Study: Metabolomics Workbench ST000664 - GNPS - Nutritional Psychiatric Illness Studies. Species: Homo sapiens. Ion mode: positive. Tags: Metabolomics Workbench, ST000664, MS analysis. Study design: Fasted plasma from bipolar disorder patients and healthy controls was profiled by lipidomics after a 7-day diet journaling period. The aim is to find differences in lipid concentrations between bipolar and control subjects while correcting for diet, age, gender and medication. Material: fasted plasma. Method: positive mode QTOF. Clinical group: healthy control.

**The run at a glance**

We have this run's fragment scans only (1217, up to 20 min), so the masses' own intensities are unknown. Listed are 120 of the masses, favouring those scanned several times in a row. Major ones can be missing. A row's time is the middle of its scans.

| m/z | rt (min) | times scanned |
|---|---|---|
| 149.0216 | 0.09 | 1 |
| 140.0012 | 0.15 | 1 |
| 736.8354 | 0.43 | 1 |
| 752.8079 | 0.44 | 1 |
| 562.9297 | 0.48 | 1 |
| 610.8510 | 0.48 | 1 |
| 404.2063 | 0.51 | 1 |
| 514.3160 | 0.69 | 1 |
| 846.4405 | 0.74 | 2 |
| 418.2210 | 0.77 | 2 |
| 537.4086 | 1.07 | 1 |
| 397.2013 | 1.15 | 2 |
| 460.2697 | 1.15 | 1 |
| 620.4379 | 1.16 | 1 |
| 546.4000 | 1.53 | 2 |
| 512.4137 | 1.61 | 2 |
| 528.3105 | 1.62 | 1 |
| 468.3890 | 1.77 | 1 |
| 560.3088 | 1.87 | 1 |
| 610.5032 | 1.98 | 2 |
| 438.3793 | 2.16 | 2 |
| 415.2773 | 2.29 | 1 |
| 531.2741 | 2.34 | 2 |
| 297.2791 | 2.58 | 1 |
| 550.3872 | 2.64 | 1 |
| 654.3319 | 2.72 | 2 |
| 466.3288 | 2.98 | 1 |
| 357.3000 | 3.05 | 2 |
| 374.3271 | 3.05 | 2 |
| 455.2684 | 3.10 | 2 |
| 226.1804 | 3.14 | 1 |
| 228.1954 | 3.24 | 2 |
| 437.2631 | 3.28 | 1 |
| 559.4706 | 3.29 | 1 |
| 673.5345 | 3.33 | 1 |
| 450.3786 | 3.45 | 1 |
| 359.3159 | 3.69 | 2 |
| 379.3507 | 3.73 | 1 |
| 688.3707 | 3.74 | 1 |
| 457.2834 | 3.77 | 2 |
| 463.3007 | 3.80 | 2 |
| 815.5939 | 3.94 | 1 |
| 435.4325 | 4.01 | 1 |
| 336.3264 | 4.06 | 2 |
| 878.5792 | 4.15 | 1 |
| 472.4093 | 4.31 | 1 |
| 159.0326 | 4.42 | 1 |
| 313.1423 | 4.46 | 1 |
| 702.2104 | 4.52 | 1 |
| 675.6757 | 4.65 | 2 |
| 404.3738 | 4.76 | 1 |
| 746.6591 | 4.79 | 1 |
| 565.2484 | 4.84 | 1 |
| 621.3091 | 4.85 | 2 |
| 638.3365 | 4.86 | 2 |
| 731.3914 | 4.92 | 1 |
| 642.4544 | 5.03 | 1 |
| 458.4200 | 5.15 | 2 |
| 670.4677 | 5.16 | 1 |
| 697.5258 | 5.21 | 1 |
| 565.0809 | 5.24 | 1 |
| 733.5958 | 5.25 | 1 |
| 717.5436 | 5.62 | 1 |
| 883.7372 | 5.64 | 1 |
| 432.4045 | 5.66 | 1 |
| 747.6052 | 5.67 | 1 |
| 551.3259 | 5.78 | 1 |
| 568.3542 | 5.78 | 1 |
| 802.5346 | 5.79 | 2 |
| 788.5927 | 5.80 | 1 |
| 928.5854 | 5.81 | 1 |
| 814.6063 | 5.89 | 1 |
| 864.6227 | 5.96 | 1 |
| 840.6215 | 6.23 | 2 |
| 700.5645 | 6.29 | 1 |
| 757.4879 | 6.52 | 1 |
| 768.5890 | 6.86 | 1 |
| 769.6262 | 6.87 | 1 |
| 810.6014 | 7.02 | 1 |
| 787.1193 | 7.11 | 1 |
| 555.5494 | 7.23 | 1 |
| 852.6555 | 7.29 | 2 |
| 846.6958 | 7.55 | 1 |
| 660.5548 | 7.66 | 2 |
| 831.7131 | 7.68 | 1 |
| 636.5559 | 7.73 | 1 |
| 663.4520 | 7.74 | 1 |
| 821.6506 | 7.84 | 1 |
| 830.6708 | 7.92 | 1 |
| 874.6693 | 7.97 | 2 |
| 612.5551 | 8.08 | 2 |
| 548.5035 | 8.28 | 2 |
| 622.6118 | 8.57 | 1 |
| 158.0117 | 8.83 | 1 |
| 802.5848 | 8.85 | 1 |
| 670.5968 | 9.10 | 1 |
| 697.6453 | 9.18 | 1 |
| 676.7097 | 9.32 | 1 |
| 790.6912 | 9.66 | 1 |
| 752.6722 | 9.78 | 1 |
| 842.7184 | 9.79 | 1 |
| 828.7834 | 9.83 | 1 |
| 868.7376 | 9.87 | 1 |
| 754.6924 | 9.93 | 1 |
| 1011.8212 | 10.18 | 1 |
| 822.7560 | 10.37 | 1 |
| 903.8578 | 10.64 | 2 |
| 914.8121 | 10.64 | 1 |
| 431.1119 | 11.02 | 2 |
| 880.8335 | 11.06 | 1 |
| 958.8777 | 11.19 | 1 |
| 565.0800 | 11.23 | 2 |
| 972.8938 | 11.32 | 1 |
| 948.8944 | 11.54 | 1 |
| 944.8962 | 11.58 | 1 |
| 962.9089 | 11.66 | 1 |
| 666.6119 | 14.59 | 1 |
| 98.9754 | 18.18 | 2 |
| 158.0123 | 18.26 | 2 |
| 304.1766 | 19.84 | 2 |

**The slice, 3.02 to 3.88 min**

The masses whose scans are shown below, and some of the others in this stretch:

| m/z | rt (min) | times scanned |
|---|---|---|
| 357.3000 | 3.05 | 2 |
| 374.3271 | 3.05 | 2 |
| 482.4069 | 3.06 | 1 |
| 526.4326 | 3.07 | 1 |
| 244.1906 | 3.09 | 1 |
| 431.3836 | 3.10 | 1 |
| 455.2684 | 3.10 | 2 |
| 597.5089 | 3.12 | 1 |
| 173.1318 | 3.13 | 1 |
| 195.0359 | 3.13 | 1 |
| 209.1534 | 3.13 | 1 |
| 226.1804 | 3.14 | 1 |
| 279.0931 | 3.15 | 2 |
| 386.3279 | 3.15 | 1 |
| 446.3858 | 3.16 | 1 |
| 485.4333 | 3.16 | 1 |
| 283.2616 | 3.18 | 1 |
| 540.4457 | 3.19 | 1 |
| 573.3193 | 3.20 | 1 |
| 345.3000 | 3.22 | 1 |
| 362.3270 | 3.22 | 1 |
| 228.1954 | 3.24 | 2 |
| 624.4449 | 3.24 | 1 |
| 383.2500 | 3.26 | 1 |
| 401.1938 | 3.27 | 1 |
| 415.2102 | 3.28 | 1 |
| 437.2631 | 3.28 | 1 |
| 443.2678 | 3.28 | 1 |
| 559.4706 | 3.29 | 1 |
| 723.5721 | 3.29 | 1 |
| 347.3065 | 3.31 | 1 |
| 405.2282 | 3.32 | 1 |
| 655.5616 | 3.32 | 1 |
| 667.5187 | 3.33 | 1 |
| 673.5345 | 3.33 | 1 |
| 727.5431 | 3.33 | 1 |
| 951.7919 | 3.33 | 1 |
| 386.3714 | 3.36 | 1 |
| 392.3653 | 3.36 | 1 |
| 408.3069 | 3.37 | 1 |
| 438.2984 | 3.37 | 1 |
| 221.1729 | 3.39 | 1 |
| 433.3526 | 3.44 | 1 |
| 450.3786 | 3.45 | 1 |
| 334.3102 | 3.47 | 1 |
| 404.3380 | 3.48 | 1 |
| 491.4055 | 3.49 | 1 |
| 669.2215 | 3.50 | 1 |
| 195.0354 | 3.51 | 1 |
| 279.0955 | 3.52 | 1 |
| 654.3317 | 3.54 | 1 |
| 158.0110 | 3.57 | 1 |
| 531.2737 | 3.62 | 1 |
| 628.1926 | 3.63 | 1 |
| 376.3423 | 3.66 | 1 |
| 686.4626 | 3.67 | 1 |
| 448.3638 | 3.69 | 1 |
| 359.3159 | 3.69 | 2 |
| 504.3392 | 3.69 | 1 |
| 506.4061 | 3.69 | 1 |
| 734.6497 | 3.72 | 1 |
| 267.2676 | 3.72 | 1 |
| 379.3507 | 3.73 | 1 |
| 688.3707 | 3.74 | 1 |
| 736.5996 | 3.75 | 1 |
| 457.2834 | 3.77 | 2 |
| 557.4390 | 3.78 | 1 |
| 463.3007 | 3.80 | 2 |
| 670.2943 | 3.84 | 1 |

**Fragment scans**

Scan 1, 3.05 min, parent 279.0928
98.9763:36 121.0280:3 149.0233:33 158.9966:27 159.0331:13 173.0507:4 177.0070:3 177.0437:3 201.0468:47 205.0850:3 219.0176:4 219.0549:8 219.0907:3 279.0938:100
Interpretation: Triphenylphosphine oxide, O=P(c1ccccc1)(c1ccccc1)c1ccccc1 or a close isomer (C18H15OP, [M+H]+).

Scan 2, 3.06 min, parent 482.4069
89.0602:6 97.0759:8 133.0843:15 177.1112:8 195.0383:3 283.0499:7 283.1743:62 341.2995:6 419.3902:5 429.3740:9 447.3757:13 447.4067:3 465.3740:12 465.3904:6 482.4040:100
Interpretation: C25H56NO7+; most likely C25H52O7 as [M+NH4]+. No structure assigned. A better scan would help confirm this. Confidence 0.87.
Assigned peaks:
  m/z 283.1743 C12H27O7+ (C13H29N lost)
  m/z 482.4040 C25H56NO7+ precursor
Possible structures for C25H52O7 [M+NH4]+ (probability):
  CCCCCCCCCCCCCOCCOCCOCCOCCOCCOCCO, p=0.16
  CCCCCCCCCCCC(C)OCCOCCOCCOCCOCCOCCO (in silico), p=0.04
  something else, p=0.80

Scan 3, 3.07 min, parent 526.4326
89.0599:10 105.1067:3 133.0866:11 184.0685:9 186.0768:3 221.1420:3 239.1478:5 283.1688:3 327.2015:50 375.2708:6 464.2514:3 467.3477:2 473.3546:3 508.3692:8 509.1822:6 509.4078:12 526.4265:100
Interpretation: Precursor loses NH3 to 509.4078. Small ions: 89.0599 C4H9O2+. Possible markers: 89.0599 (polyethylene glycol unit). No confident formula. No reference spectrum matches.

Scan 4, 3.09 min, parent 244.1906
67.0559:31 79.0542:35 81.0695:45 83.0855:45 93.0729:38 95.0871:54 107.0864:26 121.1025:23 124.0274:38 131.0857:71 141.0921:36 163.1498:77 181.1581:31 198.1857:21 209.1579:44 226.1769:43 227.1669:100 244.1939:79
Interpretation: Precursor loses CH2O2 to 198.1857. Small ions: 141.0921 C8H13O2+, 83.0855 C6H11+, 81.0695 C6H9+. No confident formula. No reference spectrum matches.

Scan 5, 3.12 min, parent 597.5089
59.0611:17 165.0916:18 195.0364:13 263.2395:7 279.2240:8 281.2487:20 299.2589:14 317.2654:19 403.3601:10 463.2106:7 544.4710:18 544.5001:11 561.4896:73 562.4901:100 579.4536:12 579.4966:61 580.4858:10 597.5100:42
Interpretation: Ion formula probably C36H69O6+. Confidence 0.64.
Assigned peaks:
  m/z 165.0916 C10H13O2+
  m/z 281.2487 C18H33O2+
  m/z 299.2589 C18H35O3+
  m/z 561.4896 C36H65O4+ (2 H2O lost)
  m/z 579.4966 C36H67O5+ (H2O lost)
  m/z 597.5100 C36H69O6+ precursor

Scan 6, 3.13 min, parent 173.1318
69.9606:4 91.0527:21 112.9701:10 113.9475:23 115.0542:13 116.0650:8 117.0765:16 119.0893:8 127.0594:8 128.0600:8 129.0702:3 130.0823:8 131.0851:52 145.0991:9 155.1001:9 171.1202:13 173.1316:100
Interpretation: Ion formula probably C13H17+.

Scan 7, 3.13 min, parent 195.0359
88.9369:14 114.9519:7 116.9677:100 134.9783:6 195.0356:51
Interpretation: Likely inorganic or metal-containing ion. Confidence 0.80.

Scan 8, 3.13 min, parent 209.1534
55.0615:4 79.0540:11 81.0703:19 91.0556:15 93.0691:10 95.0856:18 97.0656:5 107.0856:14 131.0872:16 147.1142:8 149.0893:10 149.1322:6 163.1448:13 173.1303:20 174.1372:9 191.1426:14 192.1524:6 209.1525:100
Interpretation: Composition C13H21O2+; not identified further. Confidence 1.00.
Assigned peaks:
  m/z 79.0540 C6H7+ (C7H14O2 lost)
  m/z 81.0703 C6H9+ (C7H12O2 lost)
  m/z 91.0556 C7H7+ (C6H14O2 lost)
  m/z 93.0691 C7H9+ (C6H12O2 lost)
  m/z 95.0856 C7H11+ (C6H10O2 lost)
  m/z 97.0656 C6H9O+ (C7H12O lost)
  m/z 107.0856 C8H11+ (C5H10O2 lost)
  m/z 149.1322 C11H17+ (C2H4O2 lost)
  m/z 191.1426 C13H19O+ (H2O lost)
  m/z 209.1525 C13H21O2+ precursor

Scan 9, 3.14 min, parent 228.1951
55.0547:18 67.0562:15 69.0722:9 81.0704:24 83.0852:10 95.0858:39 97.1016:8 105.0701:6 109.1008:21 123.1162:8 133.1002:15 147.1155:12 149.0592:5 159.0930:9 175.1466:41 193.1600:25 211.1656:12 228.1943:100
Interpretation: Composition C13H26NO2+; not identified further. Confidence 1.00.
Assigned peaks:
  m/z 55.0547 C4H7+ (C9H19NO2 lost)
  m/z 81.0704 C6H9+ (C7H17NO2 lost)
  m/z 83.0852 C6H11+ (C7H15NO2 lost)
  m/z 95.0858 C7H11+ (C6H15NO2 lost)
  m/z 97.1016 C7H13+ (C6H13NO2 lost)
  m/z 105.0701 C8H9+
  m/z 109.1008 C8H13+ (C5H13NO2 lost)
  m/z 123.1162 C9H15+ (C4H11NO2 lost)
  m/z 133.1002 C10H13+
  m/z 193.1600 C13H21O+ (H2O + NH3 lost)
  m/z 228.1943 C13H26NO2+ precursor

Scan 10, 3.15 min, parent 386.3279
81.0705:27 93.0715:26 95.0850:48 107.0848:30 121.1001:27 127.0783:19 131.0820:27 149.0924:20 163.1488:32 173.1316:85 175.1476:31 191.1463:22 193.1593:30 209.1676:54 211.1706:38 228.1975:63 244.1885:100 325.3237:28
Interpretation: Ion formula probably C22H44NO4+. Confidence 0.67.
Assigned peaks:
  m/z 81.0705 C6H9+
  m/z 95.0850 C7H11+
  m/z 107.0848 C8H11+
  m/z 121.1001 C9H13+
  m/z 163.1488 C12H19+
  m/z 173.1316 C13H17+
  m/z 175.1476 C13H19+
  m/z 193.1593 C13H21O+
  m/z 211.1706 C13H23O2+ (C9H21NO2 lost)
  m/z 228.1975 C13H26NO2+ (C9H18O2 lost)

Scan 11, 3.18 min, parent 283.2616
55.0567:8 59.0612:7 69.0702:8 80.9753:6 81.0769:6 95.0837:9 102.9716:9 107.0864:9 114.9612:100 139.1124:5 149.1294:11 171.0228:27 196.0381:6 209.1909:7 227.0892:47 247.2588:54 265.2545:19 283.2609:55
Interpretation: Composition C18H35O2+; not identified further. A better scan would help confirm this. Some main peaks are unassigned, so the spectrum may be mixed.

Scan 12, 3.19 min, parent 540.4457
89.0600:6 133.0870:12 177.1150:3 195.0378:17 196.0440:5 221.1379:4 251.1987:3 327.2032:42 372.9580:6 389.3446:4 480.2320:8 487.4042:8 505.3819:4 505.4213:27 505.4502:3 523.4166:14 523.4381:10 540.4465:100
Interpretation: Ion formula probably C28H62NO8+.

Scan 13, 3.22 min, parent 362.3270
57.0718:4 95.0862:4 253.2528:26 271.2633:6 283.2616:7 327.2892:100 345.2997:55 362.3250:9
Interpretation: Likely the lipid MG 17:0 (C20H40O4, [M+NH4]+). Confidence 0.83.
Assigned peaks:
  m/z 95.0862 C7H11+
  m/z 253.2528 C17H33O+
  m/z 271.2633 C17H35O2+ (C3H9NO2 lost)
  m/z 283.2616 C18H35O2+
  m/z 327.2892 C20H39O3+ (H2O + NH3 lost)
  m/z 345.2997 C20H41O4+ (NH3 lost)
  m/z 362.3250 C20H44NO4+ precursor

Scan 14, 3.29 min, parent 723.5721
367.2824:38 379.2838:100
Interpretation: Formula candidates: C38H79N2O10+, score 0.11. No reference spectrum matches.

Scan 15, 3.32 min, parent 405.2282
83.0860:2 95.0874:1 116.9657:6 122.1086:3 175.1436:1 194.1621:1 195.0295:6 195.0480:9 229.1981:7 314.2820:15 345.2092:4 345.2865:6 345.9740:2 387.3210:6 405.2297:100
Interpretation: Precursor loses C2H4O2 to 345.2092, C6H8O6 to 229.1981. Small ions: 83.0860 C6H11+. No confident formula. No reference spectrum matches.

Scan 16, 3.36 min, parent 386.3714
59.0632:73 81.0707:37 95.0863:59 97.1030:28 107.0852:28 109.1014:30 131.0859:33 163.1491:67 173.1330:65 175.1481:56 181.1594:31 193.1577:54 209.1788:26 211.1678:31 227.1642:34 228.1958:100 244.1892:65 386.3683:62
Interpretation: Small ions: 173.1330 C13H17+, 163.1491 C12H19+, 131.0859 C10H11+, 109.1014 C8H13+, 107.0852 C8H11+, 95.0863 C7H11+, 81.0707 C6H9+. No confident formula. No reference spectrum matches.

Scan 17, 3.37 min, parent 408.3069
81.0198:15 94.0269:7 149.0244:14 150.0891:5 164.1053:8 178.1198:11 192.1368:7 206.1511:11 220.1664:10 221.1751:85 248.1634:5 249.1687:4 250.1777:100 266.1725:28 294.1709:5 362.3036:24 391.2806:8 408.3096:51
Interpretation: Ion formula probably C22H43NNaO4+. Another ion of the same compound would help confirm this. Confidence 0.68.
Assigned peaks:
  m/z 94.0269 C3H5NNaO+
  m/z 150.0891 C7H13NNaO+
  m/z 164.1053 C8H15NNaO+
  m/z 178.1198 C9H17NNaO+
  m/z 206.1511 C11H21NNaO+
  m/z 220.1664 C12H23NNaO+ (C10H20O3 lost)
  m/z 221.1751 C11H25O4+ (C11H18NNa lost)
  m/z 248.1634 C13H23NNaO2+ (C9H20O2 lost)
  m/z 250.1777 C13H25NNaO2+ (C9H18O2 lost)
  m/z 266.1725 C13H25NNaO3+ (C9H18O lost)
  m/z 362.3036 C21H41NNaO2+ (CH2O2 lost)
  m/z 391.2806 C22H40NaO4+ (NH3 lost)
  m/z 408.3096 C22H43NNaO4+ precursor

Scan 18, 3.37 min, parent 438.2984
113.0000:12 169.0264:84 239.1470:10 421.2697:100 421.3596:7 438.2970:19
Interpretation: Formula candidates: C21H45NO6P+, score 0.80; C26H41NNaO3+, score 0.10. Assuming C21H45NO6P+: peaks explained: 421.2697 C21H42O6P+, 169.0264 C4H10O5P+, 113.0000 CH6O4P+. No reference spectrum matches.

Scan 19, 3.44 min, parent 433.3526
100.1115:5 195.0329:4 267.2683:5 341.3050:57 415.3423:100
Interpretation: [M+H]+ of C24H48O6; a weak lead is 3-(2,3-Dihydroxypropoxy)-2-hydroxypropyl stearate, CCCCCCCCCCCCCCCCCC(=O)OCC(O)COCC(O)CO or something close to it. Confidence 0.64.
Assigned peaks:
  m/z 267.2683 C18H35O+ (C6H14O5 lost)
  m/z 341.3050 C21H41O3+ (C3H8O3 lost)
  m/z 415.3423 C24H47O5+ (H2O lost)

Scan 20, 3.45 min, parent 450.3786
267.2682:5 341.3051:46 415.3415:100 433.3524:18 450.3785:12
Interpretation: Appears at about the same time as scan 19, and together they fit one molecule, C24H48O6, as [M+H]+ there and [M+NH4]+ here. [M+NH4]+ of C24H48O6; a weak lead is 3-(2,3-Dihydroxypropoxy)-2-hydroxypropyl stearate, CCCCCCCCCCCCCCCCCC(=O)OCC(O)COCC(O)CO or something close to it. Confidence 0.65. Class: Glycerolipids.
Assigned peaks:
  m/z 341.3051 C21H41O3+
  m/z 415.3415 C24H47O5+ (H2O + NH3 lost)
  m/z 433.3524 C24H49O6+ (NH3 lost)
  m/z 450.3785 C24H52NO6+ precursor

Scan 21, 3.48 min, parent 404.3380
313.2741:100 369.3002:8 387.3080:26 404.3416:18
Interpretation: Ion formula probably C22H46NO5+.
Assigned peaks:
  m/z 313.2741 C19H37O3+ (C3H9NO2 lost)
  m/z 369.3002 C22H41O4+ (H2O + NH3 lost)
  m/z 387.3080 C22H43O5+ (NH3 lost)
  m/z 404.3416 C22H46NO5+ precursor

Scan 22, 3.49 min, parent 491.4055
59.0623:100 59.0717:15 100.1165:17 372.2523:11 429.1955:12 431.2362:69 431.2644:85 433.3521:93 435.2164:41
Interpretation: Composition C26H55N2O6+; not identified further. Another ion of the same compound would help confirm this.

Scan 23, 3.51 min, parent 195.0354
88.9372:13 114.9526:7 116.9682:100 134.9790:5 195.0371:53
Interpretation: Likely inorganic or metal-containing ion. Confidence 0.80.

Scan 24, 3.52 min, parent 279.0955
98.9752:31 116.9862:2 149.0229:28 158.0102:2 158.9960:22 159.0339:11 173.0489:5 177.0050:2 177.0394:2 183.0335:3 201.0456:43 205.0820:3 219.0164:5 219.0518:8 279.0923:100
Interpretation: Triphenylphosphine oxide, O=P(c1ccccc1)(c1ccccc1)c1ccccc1 or a close isomer (C18H15OP, [M+H]+).

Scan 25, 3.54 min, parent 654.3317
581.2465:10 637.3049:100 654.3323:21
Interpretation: Ion formula probably C33H54NO8P2+. This spectrum alone may not be enough to confirm it. Confidence 0.59.
Assigned peaks:
  m/z 581.2465 C29H43O8P2+ (C4H11N lost)
  m/z 637.3049 C33H51O8P2+ (NH3 lost)
  m/z 654.3323 C33H54NO8P2+ precursor
Possible structures for C33H50O8P2 [M+NH4]+ (probability):
  CC(C)(C)c1ccc(OP2(=O)OCC3(CO2)COP(=O)(Oc2ccc(C(C)(C)C)cc2C(C)(C)C)OC3)c(C(C)(C)C)c1, p=0.30
  something else, p=0.70

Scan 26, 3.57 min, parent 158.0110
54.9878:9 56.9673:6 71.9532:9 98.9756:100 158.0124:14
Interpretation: Likely inorganic or metal-containing ion. Confidence 0.80.

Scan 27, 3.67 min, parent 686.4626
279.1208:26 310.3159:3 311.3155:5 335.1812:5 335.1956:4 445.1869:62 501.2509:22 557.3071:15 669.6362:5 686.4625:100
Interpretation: C40H64NO8+; most likely C40H60O8 as [M+NH4]+. No structure assigned. Confidence 0.76.
Assigned peaks:
  m/z 279.1208 C15H19O5+
  m/z 335.1812 C26H23+
  m/z 445.1869 C24H29O8+
  m/z 501.2509 C28H37O8+ (C12H27N lost)
  m/z 557.3071 C32H45O8+ (C8H19N lost)
  m/z 686.4625 C40H64NO8+ precursor
Possible structures for C40H60O8 [M+NH4]+ (probability):
  CC(C)(C)c1cc(CCC(=O)OCC2(COC(=O)CCc3cc(C(C)(C)C)c(O)c(C(C)(C)C)c3)COCOC2)cc(C(C)(C)C)c1O (in silico), p=0.17
  something else, p=0.83

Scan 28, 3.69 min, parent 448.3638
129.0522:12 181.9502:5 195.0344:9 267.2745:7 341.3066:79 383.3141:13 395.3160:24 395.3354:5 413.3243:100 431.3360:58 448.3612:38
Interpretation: Ion formula probably C24H50NO6+.
Assigned peaks:
  m/z 341.3066 C21H41O3+ (C3H9NO3 lost)
  m/z 383.3141 C23H43O4+
  m/z 395.3160 C24H43O4+ (2 H2O + NH3 lost)
  m/z 413.3243 C24H45O5+ (H2O + NH3 lost)
  m/z 431.3360 C24H47O6+ (NH3 lost)
  m/z 448.3612 C24H50NO6+ precursor

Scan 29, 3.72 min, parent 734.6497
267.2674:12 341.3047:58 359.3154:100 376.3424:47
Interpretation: Tentatively the lipid MG 18:0 (C21H42O4, [2M+NH4]+). Another ion of the same compound would help confirm this. Confidence 0.67.
Assigned peaks:
  m/z 267.2674 C18H35O+
  m/z 341.3047 C21H41O3+
  m/z 359.3154 C21H43O4+
  m/z 376.3424 C21H46NO4+

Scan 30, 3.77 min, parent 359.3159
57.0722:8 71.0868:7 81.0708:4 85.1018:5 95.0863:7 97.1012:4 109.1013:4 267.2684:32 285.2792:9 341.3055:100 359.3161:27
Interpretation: Comes out with scan 29, and together they fit one molecule, C21H42O4, as [2M+NH4]+ there and [M+H]+ here. [M+H]+ of C21H42O4. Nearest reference: MG 18:0; the fit is partial.
Assigned peaks:
  m/z 71.0868 C5H11+
  m/z 81.0708 C6H9+
  m/z 85.1018 C6H13+
  m/z 95.0863 C7H11+
  m/z 97.1012 C7H13+
  m/z 109.1013 C8H13+
  m/z 267.2684 C18H35O+ (C3H8O3 lost)
  m/z 285.2792 C18H37O2+ (C3H6O2 lost)
  m/z 341.3055 C21H41O3+ (H2O lost)
  m/z 359.3161 C21H43O4+ precursor

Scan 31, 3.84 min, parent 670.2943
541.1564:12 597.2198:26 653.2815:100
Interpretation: No confident formula. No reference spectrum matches.

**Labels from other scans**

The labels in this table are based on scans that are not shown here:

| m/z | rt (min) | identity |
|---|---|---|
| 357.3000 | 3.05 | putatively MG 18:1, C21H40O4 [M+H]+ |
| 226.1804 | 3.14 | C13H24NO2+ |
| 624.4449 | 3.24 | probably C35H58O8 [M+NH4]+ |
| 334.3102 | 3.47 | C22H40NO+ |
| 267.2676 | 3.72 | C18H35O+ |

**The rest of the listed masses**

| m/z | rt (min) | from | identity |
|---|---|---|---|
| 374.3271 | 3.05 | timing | probably [M+NH4]+ of the molecule that gives 357.3000 (putatively MG 18:1) |
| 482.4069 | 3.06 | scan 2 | probably C25H52O7 [M+NH4]+ |
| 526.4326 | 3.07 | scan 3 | unassigned |
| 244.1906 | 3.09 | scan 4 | unassigned |
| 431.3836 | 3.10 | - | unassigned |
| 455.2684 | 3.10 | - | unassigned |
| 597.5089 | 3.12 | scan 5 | tentatively C36H69O6+ |
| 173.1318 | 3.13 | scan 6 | tentatively C13H17+ |
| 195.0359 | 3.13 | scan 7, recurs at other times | probably an inorganic or metal-containing ion (perhaps background, or a peak's tail) |
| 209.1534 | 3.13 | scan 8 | C13H21O2+ |
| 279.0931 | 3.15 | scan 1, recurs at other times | likely Triphenylphosphine oxide or an isomer, C18H15OP [M+H]+, usually a lab contaminant (perhaps background, or a peak's tail) |
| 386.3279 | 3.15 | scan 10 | tentatively C22H44NO4+ |
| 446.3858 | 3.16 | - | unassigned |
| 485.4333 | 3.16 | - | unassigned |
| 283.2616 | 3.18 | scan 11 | probably C18H35O2+ (the spectrum may be mixed) |
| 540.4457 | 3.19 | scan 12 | tentatively C28H62NO8+, in a PEG-type series, so probably a contaminant |
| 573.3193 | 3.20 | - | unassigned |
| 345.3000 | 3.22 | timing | probably [M+H]+ of the molecule that gives 362.3270 (likely MG 17:0) |
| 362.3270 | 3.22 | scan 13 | likely MG 17:0, C20H40O4 [M+NH4]+ |
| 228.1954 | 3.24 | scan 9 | C13H26NO2+ |
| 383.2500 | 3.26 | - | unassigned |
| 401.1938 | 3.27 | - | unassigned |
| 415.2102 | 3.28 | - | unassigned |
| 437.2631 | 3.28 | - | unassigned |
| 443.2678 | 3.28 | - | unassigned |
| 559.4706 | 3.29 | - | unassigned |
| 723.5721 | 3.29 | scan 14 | unassigned |
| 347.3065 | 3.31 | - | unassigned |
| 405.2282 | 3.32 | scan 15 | unassigned |
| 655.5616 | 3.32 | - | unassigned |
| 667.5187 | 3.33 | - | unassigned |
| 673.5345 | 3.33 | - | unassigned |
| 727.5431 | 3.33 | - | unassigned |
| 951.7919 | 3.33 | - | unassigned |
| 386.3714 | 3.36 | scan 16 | unassigned |
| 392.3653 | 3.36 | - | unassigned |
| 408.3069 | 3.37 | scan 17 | tentatively C22H43NNaO4+ |
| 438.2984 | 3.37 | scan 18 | unassigned |
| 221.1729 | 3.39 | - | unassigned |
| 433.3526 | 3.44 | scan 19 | tentatively 3-(2,3-Dihydroxypropoxy)-2-hydroxypropyl stearate or an isomer, C24H48O6 [M+H]+, usually a lab contaminant |
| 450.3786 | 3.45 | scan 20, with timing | probably [M+NH4]+ of the molecule that gives 433.3526 (C24H48O6), usually a lab contaminant |
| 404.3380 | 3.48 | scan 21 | tentatively C22H46NO5+ |
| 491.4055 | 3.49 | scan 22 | probably C26H55N2O6+ |
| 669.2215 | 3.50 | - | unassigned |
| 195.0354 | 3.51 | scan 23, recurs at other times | probably an inorganic or metal-containing ion (perhaps background, or a peak's tail) |
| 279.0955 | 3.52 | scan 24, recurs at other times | likely Triphenylphosphine oxide or an isomer, C18H15OP [M+H]+, usually a lab contaminant (perhaps background, or a peak's tail) |
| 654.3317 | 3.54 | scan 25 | tentatively C33H54NO8P2+ |
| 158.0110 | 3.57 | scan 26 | probably an inorganic or metal-containing ion |
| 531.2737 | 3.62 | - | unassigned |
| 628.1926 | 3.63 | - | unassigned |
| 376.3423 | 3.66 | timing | probably [M+NH4]+ of the molecule that gives 359.3159 (tentatively MG 18:0 or an isomer) |
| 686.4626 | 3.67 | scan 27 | probably C40H60O8 [M+NH4]+ |
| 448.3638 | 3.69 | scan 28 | tentatively C24H50NO6+ |
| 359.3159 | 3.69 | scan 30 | tentatively MG 18:0 or an isomer, C21H42O4 [M+H]+ |
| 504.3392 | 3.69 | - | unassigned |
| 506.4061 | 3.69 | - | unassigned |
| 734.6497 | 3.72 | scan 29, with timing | probably [2M+NH4]+ of the molecule that gives 359.3159 (tentatively MG 18:0 or an isomer) |
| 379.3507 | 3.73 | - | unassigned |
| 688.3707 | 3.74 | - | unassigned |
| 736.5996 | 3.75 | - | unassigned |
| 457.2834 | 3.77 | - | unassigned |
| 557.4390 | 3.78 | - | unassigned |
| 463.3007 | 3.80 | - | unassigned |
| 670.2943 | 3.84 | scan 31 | unassigned |

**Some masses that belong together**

- At 3.05 min, 2 masses probably come from one molecule, putatively MG 18:1 (C21H40O4): 357.3000 [M+H]+ and 374.3271 [M+NH4]+.
- At 3.22 min, 2 masses probably come from one molecule, likely MG 17:0 (C20H40O4): 362.3270 [M+NH4]+ and 345.3000 [M+H]+.
- At 3.44 min, 2 masses probably come from one molecule, tentatively 3-(2,3-Dihydroxypropoxy)-2-hydroxypropyl stearate or an isomer (C24H48O6), usually a lab contaminant: 433.3526 [M+H]+ and 450.3786 [M+NH4]+.
- At 3.69 min, 3 masses probably come from one molecule, tentatively MG 18:0 or an isomer (C21H42O4): 359.3159 [M+H]+, 376.3423 [M+NH4]+ and 734.6497 [2M+NH4]+.